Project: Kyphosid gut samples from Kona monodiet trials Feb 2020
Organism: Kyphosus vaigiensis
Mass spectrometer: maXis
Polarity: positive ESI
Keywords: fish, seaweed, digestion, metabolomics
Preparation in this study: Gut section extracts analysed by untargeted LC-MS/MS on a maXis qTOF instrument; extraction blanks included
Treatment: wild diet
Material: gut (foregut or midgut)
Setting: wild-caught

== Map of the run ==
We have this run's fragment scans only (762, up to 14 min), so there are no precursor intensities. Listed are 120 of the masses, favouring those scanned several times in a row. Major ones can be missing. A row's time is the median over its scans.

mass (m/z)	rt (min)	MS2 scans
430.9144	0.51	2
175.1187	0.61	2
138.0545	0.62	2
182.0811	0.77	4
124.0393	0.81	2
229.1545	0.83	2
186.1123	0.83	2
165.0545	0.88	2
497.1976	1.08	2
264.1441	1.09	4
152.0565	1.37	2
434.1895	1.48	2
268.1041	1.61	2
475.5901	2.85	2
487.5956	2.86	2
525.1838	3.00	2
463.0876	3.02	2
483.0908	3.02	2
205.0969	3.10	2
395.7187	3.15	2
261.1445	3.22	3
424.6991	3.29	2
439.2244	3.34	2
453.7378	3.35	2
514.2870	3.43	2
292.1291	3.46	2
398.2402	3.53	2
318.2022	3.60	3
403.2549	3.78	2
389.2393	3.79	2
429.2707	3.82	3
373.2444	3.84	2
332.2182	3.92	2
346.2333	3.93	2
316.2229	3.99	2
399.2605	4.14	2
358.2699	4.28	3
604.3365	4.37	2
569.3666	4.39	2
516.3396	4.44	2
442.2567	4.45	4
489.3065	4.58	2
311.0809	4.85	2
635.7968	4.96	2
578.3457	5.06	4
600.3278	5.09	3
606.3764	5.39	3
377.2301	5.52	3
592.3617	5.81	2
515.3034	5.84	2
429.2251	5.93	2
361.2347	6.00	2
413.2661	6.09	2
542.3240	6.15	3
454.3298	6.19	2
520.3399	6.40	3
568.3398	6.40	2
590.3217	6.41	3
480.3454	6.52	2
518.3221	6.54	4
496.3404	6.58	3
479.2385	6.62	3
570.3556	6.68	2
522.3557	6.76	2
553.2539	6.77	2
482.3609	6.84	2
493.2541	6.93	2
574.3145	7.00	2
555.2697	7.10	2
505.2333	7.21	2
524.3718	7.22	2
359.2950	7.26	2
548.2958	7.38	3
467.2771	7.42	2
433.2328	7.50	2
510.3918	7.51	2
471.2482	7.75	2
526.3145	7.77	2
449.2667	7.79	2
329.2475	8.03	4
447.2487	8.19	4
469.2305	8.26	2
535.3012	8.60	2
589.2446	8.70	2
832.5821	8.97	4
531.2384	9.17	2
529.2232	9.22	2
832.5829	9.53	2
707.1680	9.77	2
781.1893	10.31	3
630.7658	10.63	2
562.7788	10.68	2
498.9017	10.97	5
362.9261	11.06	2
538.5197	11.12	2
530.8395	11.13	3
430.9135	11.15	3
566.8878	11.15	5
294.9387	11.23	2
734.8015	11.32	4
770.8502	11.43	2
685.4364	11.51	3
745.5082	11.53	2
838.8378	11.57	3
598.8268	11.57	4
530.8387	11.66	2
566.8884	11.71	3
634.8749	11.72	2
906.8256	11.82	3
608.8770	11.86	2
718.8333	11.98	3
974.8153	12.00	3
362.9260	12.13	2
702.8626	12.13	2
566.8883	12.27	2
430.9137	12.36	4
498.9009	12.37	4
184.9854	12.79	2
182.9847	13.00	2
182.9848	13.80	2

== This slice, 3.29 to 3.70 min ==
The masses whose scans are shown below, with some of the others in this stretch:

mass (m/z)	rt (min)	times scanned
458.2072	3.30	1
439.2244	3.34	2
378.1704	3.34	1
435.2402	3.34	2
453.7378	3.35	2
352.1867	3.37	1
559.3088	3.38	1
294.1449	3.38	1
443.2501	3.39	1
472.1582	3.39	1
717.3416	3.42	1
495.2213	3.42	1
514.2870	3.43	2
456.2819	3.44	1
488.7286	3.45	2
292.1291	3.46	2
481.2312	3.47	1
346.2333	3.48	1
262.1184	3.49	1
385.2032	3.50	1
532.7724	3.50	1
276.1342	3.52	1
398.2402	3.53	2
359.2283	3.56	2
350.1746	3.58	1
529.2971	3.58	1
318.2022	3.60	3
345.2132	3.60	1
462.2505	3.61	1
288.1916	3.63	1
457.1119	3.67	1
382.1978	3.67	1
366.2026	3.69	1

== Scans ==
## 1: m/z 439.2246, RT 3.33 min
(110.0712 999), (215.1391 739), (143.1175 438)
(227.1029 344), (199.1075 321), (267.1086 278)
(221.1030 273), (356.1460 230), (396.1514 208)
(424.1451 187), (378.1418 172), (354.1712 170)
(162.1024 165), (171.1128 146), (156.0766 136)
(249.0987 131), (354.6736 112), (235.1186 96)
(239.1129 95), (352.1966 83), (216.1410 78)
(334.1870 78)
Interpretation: Low-mass fragments fit 171.1128 C8H15N2O2+, 162.1024 C9H12N3+, 156.0766 C6H10N3O2+, 110.0712 C5H8N3+. Often a marker: 110.0712 (histidine immonium); isomers are possible.

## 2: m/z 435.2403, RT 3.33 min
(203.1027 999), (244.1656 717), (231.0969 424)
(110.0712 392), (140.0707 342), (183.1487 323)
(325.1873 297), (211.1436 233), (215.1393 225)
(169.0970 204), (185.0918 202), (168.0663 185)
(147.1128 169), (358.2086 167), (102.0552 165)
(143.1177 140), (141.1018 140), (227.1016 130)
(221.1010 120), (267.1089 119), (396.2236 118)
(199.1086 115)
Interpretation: Probably not a sample metabolite as such: magnesium adduct ion, MgC15H38N3O8Na+. (p = 0.59)

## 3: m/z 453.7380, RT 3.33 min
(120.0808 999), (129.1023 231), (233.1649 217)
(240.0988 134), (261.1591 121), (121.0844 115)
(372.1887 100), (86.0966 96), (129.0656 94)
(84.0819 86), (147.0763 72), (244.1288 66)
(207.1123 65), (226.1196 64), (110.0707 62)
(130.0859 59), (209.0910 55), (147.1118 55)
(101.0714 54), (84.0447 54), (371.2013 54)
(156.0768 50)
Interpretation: Low-mass fragments fit 147.0763 C5H11N2O3+, 129.1023 C6H13N2O+, 129.0656 C5H9N2O2+, 120.0808 C8H10N+, 110.0707 C5H8N3+, 101.0714 C4H9N2O+, 86.0966 C5H12N+, 84.0447 C4H6NO+. Often a marker: 120.0808 (phenylalanine immonium); isomers are possible.

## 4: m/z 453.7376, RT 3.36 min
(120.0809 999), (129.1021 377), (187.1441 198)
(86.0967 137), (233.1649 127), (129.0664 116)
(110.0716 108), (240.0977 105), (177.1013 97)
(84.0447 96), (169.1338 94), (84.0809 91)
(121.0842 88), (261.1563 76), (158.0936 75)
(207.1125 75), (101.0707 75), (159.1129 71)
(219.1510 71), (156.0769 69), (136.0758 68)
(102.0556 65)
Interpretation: Low-mass fragments fit 169.1338 C9H17N2O+, 159.1129 C7H15N2O2+, 156.0769 C6H10N3O2+, 136.0758 C8H10NO+, 129.1021 C6H13N2O+, 129.0664 C5H9N2O2+, 120.0809 C8H10N+, 110.0716 C5H8N3+, 102.0556 C4H8NO2+, 101.0707 C4H9N2O+, 86.0967 C5H12N+, 84.0809 C5H10N+, 84.0447 C4H6NO+. Often a marker: 120.0809 (phenylalanine immonium); isomers are possible.

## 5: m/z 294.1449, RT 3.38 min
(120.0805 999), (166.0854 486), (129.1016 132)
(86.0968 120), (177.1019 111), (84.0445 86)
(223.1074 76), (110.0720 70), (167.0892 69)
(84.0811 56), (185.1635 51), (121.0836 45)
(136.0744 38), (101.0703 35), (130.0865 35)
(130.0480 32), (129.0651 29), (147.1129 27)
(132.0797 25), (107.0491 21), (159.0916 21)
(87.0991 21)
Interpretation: Likely Ala-Gly-Phe, CC(N)C(=O)NCC(=O)NC(Cc1ccccc1)C(=O)O or a close isomer (C14H19N3O4, [M+H]+). (p = 0.73). Likely class: Polypeptides.
Peak formulas, by exact mass:
  84.0445: C4H6NO+
  84.0811: C5H10N+
  86.0968: C5H12N+
  110.0720: C5H8N3+
  120.0805: C8H10N+
  129.1016: C6H13N2O+
  166.0854: C9H12NO2+
  177.1019: C10H13N2O+
  223.1074: C11H15N2O3+ (loss of C3H5NO)

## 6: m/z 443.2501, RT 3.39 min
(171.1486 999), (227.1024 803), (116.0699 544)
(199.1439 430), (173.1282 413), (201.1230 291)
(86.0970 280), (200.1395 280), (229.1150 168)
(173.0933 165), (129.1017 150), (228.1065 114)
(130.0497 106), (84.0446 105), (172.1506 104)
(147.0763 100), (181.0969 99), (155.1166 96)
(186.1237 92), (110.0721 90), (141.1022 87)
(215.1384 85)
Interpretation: Likely formula C20H34N4O7 ([M+H]+, ion C20H35N4O7+). (p = 0.94).
Structure candidates for C20H34N4O7 [M+H]+, most likely first:
  CC(C)C(N)C(=O)NC(C(=O)NC(CCC(=O)O)C(=O)N1CCCC1C(=O)O)C(C)C (in silico) 0.15
  CCC(C)C(NC(=O)C(C)(C)N)C(=O)NC(CCC(=O)O)C(=O)N1CCCC1C(=O)O (in silico) 0.04
  not listed 0.81
Peak formulas, by exact mass:
  84.0446: C4H6NO+
  86.0970: C5H12N+
  110.0721: C5H8N3+
  116.0699: C5H10NO2+
  129.1017: C6H13N2O+
  130.0497: C5H8NO3+
  141.1022: C7H13N2O+
  147.0763: C5H11N2O3+
  171.1486: C9H19N2O+
  173.1282: C8H17N2O2+
  181.0969: C9H13N2O2+
  186.1237: C8H16N3O2+
  199.1439: C10H19N2O2+
  200.1395: C9H18N3O2+
  201.1230: C9H17N2O3+
  215.1384: C10H19N2O3+
  227.1024: C10H15N2O4+
  229.1150: C5H17N4O6+

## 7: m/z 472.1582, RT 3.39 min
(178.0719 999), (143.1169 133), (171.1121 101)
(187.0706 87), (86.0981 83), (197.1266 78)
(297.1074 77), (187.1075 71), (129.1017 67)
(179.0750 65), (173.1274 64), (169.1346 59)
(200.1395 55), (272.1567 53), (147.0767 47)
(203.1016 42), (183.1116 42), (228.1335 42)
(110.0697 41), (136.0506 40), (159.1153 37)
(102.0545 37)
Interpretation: Likely formula C20H21N7O7 ([M+H]+, ion C20H22N7O7+). (p = 0.89). Likely class: Carboxylic acids and derivatives.
Structure candidates for C20H21N7O7 [M+H]+, most likely first:
  10-Formyldihydrofolate, Nc1nc2c(c(=O)[nH]1)N=C(CN(C=O)c1ccc(C(=O)NC(CCC(=O)O)C(=O)O)cc1)CN2 0.47
  Nc1nc2c(c(=O)[nH]1)N=C(CNc1ccc(C(=O)N(C=O)C(CCC(=O)O)C(=O)O)cc1)CN2 0.05
  Nc1nc2c(c(=O)[nH]1)NC(CN(C=O)c1ccc(C(=O)NC(CCC(=O)O)C(=O)O)cc1)C=N2 0.04
  Nc1nc2c(c(=O)[nH]1)N1C(=O)N(c3ccc(C(=O)NC(CCC(=O)O)C(=O)O)cc3)CC1CN2 0.03
  not listed 0.41
Peak formulas, by exact mass:
  129.1017: C6H13N2O+
  147.0767: C5H11N2O3+
  171.1121: C8H15N2O2+
  187.0706: C7H11N2O4+
  187.1075: C8H15N2O3+
  297.1074: C13H17N2O6+

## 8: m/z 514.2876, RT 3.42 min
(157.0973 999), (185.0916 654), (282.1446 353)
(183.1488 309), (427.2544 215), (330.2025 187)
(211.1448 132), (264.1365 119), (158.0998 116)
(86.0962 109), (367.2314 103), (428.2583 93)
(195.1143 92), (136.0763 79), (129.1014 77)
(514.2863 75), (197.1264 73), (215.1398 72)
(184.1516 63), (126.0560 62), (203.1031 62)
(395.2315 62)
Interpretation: Likely formula C23H39N5O8 ([M+H]+, ion C23H40N5O8+). (p = 0.79). Likely class: Polypeptides.
Structure candidates for C23H39N5O8 [M+H]+, most likely first:
  CCC(C)C(NC(=O)C1CCCN1C(=O)C1CCCN1C(=O)C(N)CO)C(=O)NC(C(=O)O)C(C)O (in silico) 0.10
  CC(C)CC(NC(=O)C1CCCN1C(=O)C1CCCN1C(=O)C(N)CO)C(=O)NC(C(=O)O)C(C)O (in silico) 0.06
  not listed 0.84
Peak formulas, by exact mass:
  86.0962: C5H12N+
  126.0560: C6H8NO2+
  129.1014: C6H13N2O+
  136.0763: C8H10NO+
  157.0973: C7H13N2O2+
  183.1488: C10H19N2O+
  185.0916: C8H13N2O3+
  203.1031: C8H15N2O4+
  211.1448: C11H19N2O2+
  215.1398: C10H19N2O3+
  282.1446: C13H20N3O4+
  330.2025: C15H28N3O5+
  427.2544: C20H35N4O6+ (loss of C3H5NO2)
  514.2863: C23H40N5O8+ (precursor)

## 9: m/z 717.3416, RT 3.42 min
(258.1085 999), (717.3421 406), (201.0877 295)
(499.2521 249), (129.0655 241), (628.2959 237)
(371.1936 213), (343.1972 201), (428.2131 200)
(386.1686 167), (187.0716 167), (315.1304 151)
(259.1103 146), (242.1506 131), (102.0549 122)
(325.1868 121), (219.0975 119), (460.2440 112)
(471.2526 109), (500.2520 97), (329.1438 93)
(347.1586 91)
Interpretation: Likely formula C29H48N8O13 ([M+H]+, ion C29H49N8O13+). (p = 0.90). Likely class: Polypeptides.
Peak formulas, by exact mass:
  102.0549: C4H8NO2+
  129.0655: C5H9N2O2+
  187.0716: C7H11N2O4+
  219.0975: C8H15N2O5+
  242.1506: C11H20N3O3+
  258.1085: C10H16N3O5+
  329.1438: C12H25O10+
  347.1586: C14H19N8O3+
  460.2440: C24H34N3O6+
  471.2526: C15H35N8O9+
  717.3421: C29H49N8O13+ (precursor)

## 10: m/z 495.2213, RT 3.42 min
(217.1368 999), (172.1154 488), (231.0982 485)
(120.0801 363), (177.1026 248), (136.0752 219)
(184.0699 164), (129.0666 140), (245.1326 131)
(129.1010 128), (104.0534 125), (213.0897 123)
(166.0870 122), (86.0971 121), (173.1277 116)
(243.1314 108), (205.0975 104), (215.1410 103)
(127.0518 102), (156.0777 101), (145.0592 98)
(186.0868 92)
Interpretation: Best ion formula, uncertain: C24H32N4NaO6+. This spectrum alone may not be enough to confirm it. (p = 0.55).
Peak formulas, by exact mass:
  86.0971: C5H12N+
  120.0801: C8H10N+
  136.0752: C8H10NO+
  145.0592: C3H10N2NaO3+
  166.0870: C9H12NO2+
  173.1277: C8H17N2O2+
  177.1026: C10H13N2O+
  184.0699: C5H11N3NaO3+
  186.0868: C7H12N3O3+
  205.0975: C11H13N2O2+
  213.0897: C12H11N3O+•
  215.1410: C13H20NaO+
  231.0982: C9H15N2O5+
  243.1314: C9H20N2NaO4+
  245.1326: C19H17+

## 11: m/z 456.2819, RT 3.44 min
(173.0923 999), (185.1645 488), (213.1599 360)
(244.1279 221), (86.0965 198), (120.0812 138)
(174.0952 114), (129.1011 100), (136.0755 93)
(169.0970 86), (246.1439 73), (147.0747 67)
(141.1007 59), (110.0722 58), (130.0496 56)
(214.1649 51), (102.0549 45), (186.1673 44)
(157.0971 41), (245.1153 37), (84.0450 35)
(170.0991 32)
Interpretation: The ion is C21H38N5O6+. (p = 0.96). Likely class: Polypeptides.
Peak formulas, by exact mass:
  86.0965: C5H12N+
  102.0549: C4H8NO2+
  110.0722: C5H8N3+
  120.0812: C8H10N+
  130.0496: C5H8NO3+
  136.0755: C8H10NO+
  157.0971: C7H13N2O2+
  169.0970: C8H13N2O2+
  173.0923: C7H13N2O3+
  185.1645: C10H21N2O+
  213.1599: C11H21N2O2+

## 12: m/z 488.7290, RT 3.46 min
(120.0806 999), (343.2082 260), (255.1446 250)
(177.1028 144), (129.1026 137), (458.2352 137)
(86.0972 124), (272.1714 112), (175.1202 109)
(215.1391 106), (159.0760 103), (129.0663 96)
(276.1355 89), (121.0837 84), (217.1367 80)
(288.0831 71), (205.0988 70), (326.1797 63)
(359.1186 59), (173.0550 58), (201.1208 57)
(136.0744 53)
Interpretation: Low-mass fragments fit 159.0760 C6H11N2O3+, 129.1026 C6H13N2O+, 129.0663 C5H9N2O2+, 120.0806 C8H10N+. Often a marker: 120.0806 (phenylalanine immonium); isomers are possible.

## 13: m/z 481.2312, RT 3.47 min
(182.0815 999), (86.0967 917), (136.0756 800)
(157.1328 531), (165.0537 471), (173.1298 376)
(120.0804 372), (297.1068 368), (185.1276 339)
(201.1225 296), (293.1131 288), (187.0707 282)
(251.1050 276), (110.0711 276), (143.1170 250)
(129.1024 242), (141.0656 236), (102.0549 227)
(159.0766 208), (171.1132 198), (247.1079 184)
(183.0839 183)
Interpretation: Likely formula C22H32N4O8 ([M+H]+, ion C22H33N4O8+). (p = 0.97). Likely class: Polypeptides.
Structure candidates for C22H32N4O8 [M+H]+, most likely first:
  CC(C)CC(N)C(=O)NC(C)C(=O)NC(CC(=O)O)C(=O)NC(Cc1ccc(O)cc1)C(=O)O (in silico) 0.08
  CCC(C)C(N)C(=O)NC(C)C(=O)NC(CC(=O)O)C(=O)NC(Cc1ccc(O)cc1)C(=O)O (in silico) 0.03
  not listed 0.89
Peak formulas, by exact mass:
  86.0967: C5H12N+
  102.0549: C4H8NO2+
  110.0711: C5H8N3+
  120.0804: C8H10N+
  129.1024: C6H13N2O+
  136.0756: C8H10NO+
  141.0656: C6H9N2O2+
  143.1170: C7H15N2O+
  157.1328: C8H17N2O+
  159.0766: C6H11N2O3+
  171.1132: C8H15N2O2+
  182.0815: C9H12NO3+
  185.1276: C9H17N2O2+
  187.0707: C7H11N2O4+
  201.1225: C9H17N2O3+
  247.1079: C13H15N2O3+
  251.1050: C15H13N3O+•
  293.1131: C14H17N2O5+

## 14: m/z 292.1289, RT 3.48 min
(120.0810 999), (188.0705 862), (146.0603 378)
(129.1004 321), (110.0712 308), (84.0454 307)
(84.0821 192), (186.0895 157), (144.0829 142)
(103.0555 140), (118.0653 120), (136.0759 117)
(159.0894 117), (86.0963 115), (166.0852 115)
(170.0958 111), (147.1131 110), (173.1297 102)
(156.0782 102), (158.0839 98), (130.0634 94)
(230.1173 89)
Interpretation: Likely formula C14H17N3O4 ([M+H]+, ion C14H18N3O4+). (p = 0.84). Likely class: Carboxylic acids and derivatives.
Structure candidates for C14H17N3O4 [M+H]+, most likely first:
  NC(CO)C(=O)NC(Cc1c[nH]c2ccccc12)C(=O)O 0.32
  not listed 0.68
Peak formulas, by exact mass:
  86.0963: C5H12N+
  110.0712: C5H8N3+
  118.0653: C8H8N+
  120.0810: C8H10N+
  136.0759: C8H10NO+
  146.0603: C9H8NO+
  170.0958: C12H12N+
  188.0705: C11H10NO2+

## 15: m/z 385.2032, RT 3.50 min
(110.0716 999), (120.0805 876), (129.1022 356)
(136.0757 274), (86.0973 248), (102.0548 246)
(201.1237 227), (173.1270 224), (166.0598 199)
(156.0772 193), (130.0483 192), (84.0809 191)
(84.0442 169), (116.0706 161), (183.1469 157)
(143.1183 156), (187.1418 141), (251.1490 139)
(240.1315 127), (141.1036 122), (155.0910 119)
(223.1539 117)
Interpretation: Low-mass fragments fit 143.1183 C7H15N2O+, 136.0757 C8H10NO+, 129.1022 C6H13N2O+, 120.0805 C8H10N+, 116.0706 C5H10NO2+, 110.0716 C5H8N3+, 102.0548 C4H8NO2+, 84.0809 C5H10N+, 84.0442 C4H6NO+. Often a marker: 136.0757 (tyrosine immonium), 120.0805 (phenylalanine immonium), 110.0716 (histidine immonium); isomers are possible.

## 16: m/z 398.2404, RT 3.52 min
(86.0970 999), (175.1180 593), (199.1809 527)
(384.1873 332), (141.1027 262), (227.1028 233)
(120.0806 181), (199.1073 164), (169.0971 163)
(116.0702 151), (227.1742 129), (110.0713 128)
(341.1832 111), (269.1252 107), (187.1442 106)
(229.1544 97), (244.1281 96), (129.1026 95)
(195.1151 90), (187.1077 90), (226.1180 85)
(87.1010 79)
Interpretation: Low-mass fragments fit 169.0971 C8H13N2O2+, 141.1027 C7H13N2O+, 129.1026 C6H13N2O+, 120.0806 C8H10N+, 116.0702 C5H10NO2+, 110.0713 C5H8N3+, 86.0970 C5H12N+. Often a marker: 120.0806 (phenylalanine immonium), 86.0970 (leucine or isoleucine immonium); isomers are possible.

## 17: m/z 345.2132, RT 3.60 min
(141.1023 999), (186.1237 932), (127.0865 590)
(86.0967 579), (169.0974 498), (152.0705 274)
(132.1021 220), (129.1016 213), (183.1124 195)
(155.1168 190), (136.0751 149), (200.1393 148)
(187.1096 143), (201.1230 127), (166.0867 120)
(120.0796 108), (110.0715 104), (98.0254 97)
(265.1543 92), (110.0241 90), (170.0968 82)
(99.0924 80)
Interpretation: Likely formula C15H28N4O5 ([M+H]+, ion C15H29N4O5+). (p = 0.98).
Structure candidates for C15H28N4O5 [M+H]+, most likely first:
  Asn-Val-Leu, CC(C)CC(NC(=O)C(NC(=O)C(N)CC(N)=O)C(C)C)C(=O)O 0.19
  Asn-Val-Ile, CCC(C)C(NC(=O)C(NC(=O)C(N)CC(N)=O)C(C)C)C(=O)O 0.05
  not listed 0.76
Peak formulas, by exact mass:
  86.0967: C5H12N+
  99.0924: C5H11N2+
  110.0241: C5H4NO2+
  110.0715: C5H8N3+
  127.0865: C6H11N2O+
  129.1016: C6H13N2O+
  132.1021: C6H14NO2+
  136.0751: C8H10NO+
  141.1023: C7H13N2O+
  152.0705: C8H10NO2+
  166.0867: C9H12NO2+
  169.0974: C8H13N2O2+
  170.0968: C12H12N+
  183.1124: C9H15N2O2+
  186.1237: C8H16N3O2+
  187.1096: C11H13N3+•
  200.1393: C9H18N3O2+
  201.1230: C9H17N2O3+
  265.1543: C14H21N2O3+

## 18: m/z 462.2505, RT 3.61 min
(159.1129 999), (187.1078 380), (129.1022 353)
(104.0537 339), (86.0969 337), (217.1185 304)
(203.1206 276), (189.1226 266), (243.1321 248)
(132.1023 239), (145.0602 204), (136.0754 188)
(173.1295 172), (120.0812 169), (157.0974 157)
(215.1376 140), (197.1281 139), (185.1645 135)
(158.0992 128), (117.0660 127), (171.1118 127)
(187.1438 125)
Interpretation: Low-mass fragments fit 159.1129 C7H15N2O2+, 157.0974 C7H13N2O2+, 145.0602 C5H9N2O3+, 136.0754 C8H10NO+, 132.1023 C6H14NO2+, 129.1022 C6H13N2O+, 120.0812 C8H10N+, 117.0660 C4H9N2O2+, 86.0969 C5H12N+. Often a marker: 136.0754 (tyrosine immonium), 120.0812 (phenylalanine immonium), 86.0969 (leucine or isoleucine immonium); isomers are possible.

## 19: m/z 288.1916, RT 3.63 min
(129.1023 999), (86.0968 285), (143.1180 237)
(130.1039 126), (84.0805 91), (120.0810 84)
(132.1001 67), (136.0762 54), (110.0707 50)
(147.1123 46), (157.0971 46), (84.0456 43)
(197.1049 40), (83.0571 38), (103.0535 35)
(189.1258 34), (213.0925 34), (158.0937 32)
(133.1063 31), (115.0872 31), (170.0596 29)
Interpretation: Likely formula C13H25N3O4 ([M+H]+, ion C13H26N3O4+). (p = 0.97).
Structure candidates for C13H25N3O4 [M+H]+, most likely first:
  Gly-Val-Ile, CCC(C)C(NC(=O)C(NC(=O)CN)C(C)C)C(=O)O 0.06
  Gly-Val-Leu, CC(C)CC(NC(=O)C(NC(=O)CN)C(C)C)C(=O)O 0.04
  not listed 0.90
Peak formulas, by exact mass:
  84.0805: C5H10N+
  86.0968: C5H12N+
  110.0707: C5H8N3+
  120.0810: C8H10N+
  129.1023: C6H13N2O+
  136.0762: C8H10NO+
  143.1180: C7H15N2O+
  147.1123: C6H15N2O2+
  157.0971: C7H13N2O2+

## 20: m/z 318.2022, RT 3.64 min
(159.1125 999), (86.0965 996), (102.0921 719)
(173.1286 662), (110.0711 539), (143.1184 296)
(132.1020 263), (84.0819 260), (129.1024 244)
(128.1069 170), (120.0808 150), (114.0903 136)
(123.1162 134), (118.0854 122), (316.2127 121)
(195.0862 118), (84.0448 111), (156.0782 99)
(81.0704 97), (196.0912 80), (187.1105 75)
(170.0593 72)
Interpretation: Likely formula C14H27N3O5 ([M+H]+, ion C14H28N3O5+). A better scan would help confirm this. (p = 0.91).
Structure candidates for C14H27N3O5 [M+H]+, most likely first:
  Ser-Ile-Val, CCC(C)C(NC(=O)C(N)CO)C(=O)NC(C(=O)O)C(C)C 0.06
  Ser-Leu-Val, CC(C)CC(NC(=O)C(N)CO)C(=O)NC(C(=O)O)C(C)C 0.05
  Leu-Ser-Val, CC(C)CC(N)C(=O)NC(CO)C(=O)NC(C(=O)O)C(C)C 0.03
  not listed 0.86
Peak formulas, by exact mass:
  81.0704: C6H9+
  84.0448: C4H6NO+
  86.0965: C5H12N+
  102.0921: C5H12NO+
  110.0711: C5H8N3+
  118.0854: C5H12NO2+
  120.0808: C8H10N+
  123.1162: C9H15+
  128.1069: C7H14NO+
  129.1024: C6H13N2O+
  132.1020: C6H14NO2+
  143.1184: C7H15N2O+
  159.1125: C7H15N2O2+
  170.0593: C11H8NO+
  173.1286: C8H17N2O2+

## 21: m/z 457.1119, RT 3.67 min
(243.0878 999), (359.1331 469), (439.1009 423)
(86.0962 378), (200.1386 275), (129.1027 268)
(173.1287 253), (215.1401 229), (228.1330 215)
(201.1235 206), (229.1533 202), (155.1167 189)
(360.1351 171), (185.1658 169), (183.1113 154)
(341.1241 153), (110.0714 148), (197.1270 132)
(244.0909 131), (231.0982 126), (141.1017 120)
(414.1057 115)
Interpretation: Likely flavin mononucleotide, Cc1cc2nc3c(O)nc(=O)nc-3n(CC(O)C(O)C(O)COP(=O)(O)O)c2cc1C (C17H21N4O9P, [M+H]+). (p = 0.77). Likely class: Pteridines and derivatives.
Structure candidates for C17H21N4O9P [M+H]+, most likely first:
  flavin mononucleotide, Cc1cc2nc3c(O)nc(=O)nc-3n(CC(O)C(O)C(O)COP(=O)(O)O)c2cc1C 0.77
  Cc1cc2nc3c(=O)[nH]c(=O)nc-3n(CC(O)C(OP(=O)(O)O)C(O)CO)c2cc1C 0.06
  Cc1cc2nc3c(=O)[nH]c(=O)nc-3n(CC(O)C(O)C(CO)OP(=O)(O)O)c2cc1C 0.06
  Cc1ccc2c(nc3c(=O)[nH]c(=O)nc-3n2CC(O)C(O)C(O)COP(=O)(O)O)c1C 0.05
  not listed 0.06
Peak formulas, by exact mass:
  86.0962: C5H12N+
  110.0714: C5H8N3+
  129.1027: C6H13N2O+
  141.1017: C7H13N2O+
  173.1287: C8H17N2O2+
  200.1386: C9H18N3O2+
  201.1235: C9H17N2O3+
  231.0982: C9H15N2O5+
  243.0878: C12H11N4O2+ from *n1c2nc(=O)nc(O)c-2nc2cc(C)c(C)cc21
  414.1057: C16H21N3O8P+ (loss of HNCO)
  439.1009: C17H20N4O8P+ (loss of H2O)

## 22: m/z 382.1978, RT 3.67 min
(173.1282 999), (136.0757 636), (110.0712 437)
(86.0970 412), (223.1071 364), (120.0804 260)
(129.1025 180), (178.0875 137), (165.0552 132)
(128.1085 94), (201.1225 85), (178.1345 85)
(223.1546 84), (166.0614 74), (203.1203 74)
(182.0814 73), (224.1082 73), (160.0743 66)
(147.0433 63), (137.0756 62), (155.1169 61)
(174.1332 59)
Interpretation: Tentatively Leu-Tyr-Ser, CC(C)CC(N)C(=O)NC(Cc1ccc(O)cc1)C(=O)NC(CO)C(=O)O or a related isomer (C18H27N3O6, [M+H]+). (p = 0.51).
Peak formulas, by exact mass:
  86.0970: C5H12N+
  110.0712: C5H8N3+
  120.0804: C8H10N+
  129.1025: C6H13N2O+
  136.0757: C8H10NO+
  147.0433: C9H7O2+
  165.0552: C9H9O3+
  166.0614: C7H8N3O2+
  173.1282: C8H17N2O2+
  178.1345: C10H16N3+
  182.0814: C9H12NO3+
  201.1225: C9H17N2O3+
  223.1071: C11H15N2O3+
  223.1546: C10H23O5+

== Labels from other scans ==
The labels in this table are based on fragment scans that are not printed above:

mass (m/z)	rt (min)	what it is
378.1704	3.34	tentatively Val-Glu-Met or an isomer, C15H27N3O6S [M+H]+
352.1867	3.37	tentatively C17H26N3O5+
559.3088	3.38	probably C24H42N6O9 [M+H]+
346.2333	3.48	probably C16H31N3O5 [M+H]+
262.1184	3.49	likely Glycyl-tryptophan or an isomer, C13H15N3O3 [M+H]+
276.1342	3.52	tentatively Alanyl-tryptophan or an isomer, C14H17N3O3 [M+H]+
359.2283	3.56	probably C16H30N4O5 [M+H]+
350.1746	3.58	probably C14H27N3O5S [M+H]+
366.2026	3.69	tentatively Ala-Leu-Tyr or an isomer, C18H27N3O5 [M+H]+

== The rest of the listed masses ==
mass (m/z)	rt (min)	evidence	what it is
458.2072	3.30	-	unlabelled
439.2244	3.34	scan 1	unlabelled
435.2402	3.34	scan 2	probably a magnesium adduct ion
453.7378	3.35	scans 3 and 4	unlabelled
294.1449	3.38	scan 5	likely Ala-Gly-Phe or an isomer, C14H19N3O4 [M+H]+
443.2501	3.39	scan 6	probably C20H34N4O7 [M+H]+
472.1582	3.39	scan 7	probably C20H21N7O7 [M+H]+
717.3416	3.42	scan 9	probably C29H48N8O13 [M+H]+
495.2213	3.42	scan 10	tentatively C24H32N4NaO6+
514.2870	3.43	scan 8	probably C23H39N5O8 [M+H]+
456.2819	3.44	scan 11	C21H38N5O6+
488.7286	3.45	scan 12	unlabelled
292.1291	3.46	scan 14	probably C14H17N3O4 [M+H]+
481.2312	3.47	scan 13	probably C22H32N4O8 [M+H]+
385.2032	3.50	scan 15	unlabelled
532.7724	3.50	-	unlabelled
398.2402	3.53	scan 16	unlabelled
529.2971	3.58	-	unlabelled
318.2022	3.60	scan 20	probably C14H27N3O5 [M+H]+
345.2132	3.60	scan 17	probably C15H28N4O5 [M+H]+
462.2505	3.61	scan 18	unlabelled
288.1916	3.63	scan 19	probably C13H25N3O4 [M+H]+
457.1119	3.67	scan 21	likely flavin mononucleotide, C17H21N4O9P [M+H]+
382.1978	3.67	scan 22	tentatively Leu-Tyr-Ser or an isomer, C18H27N3O6 [M+H]+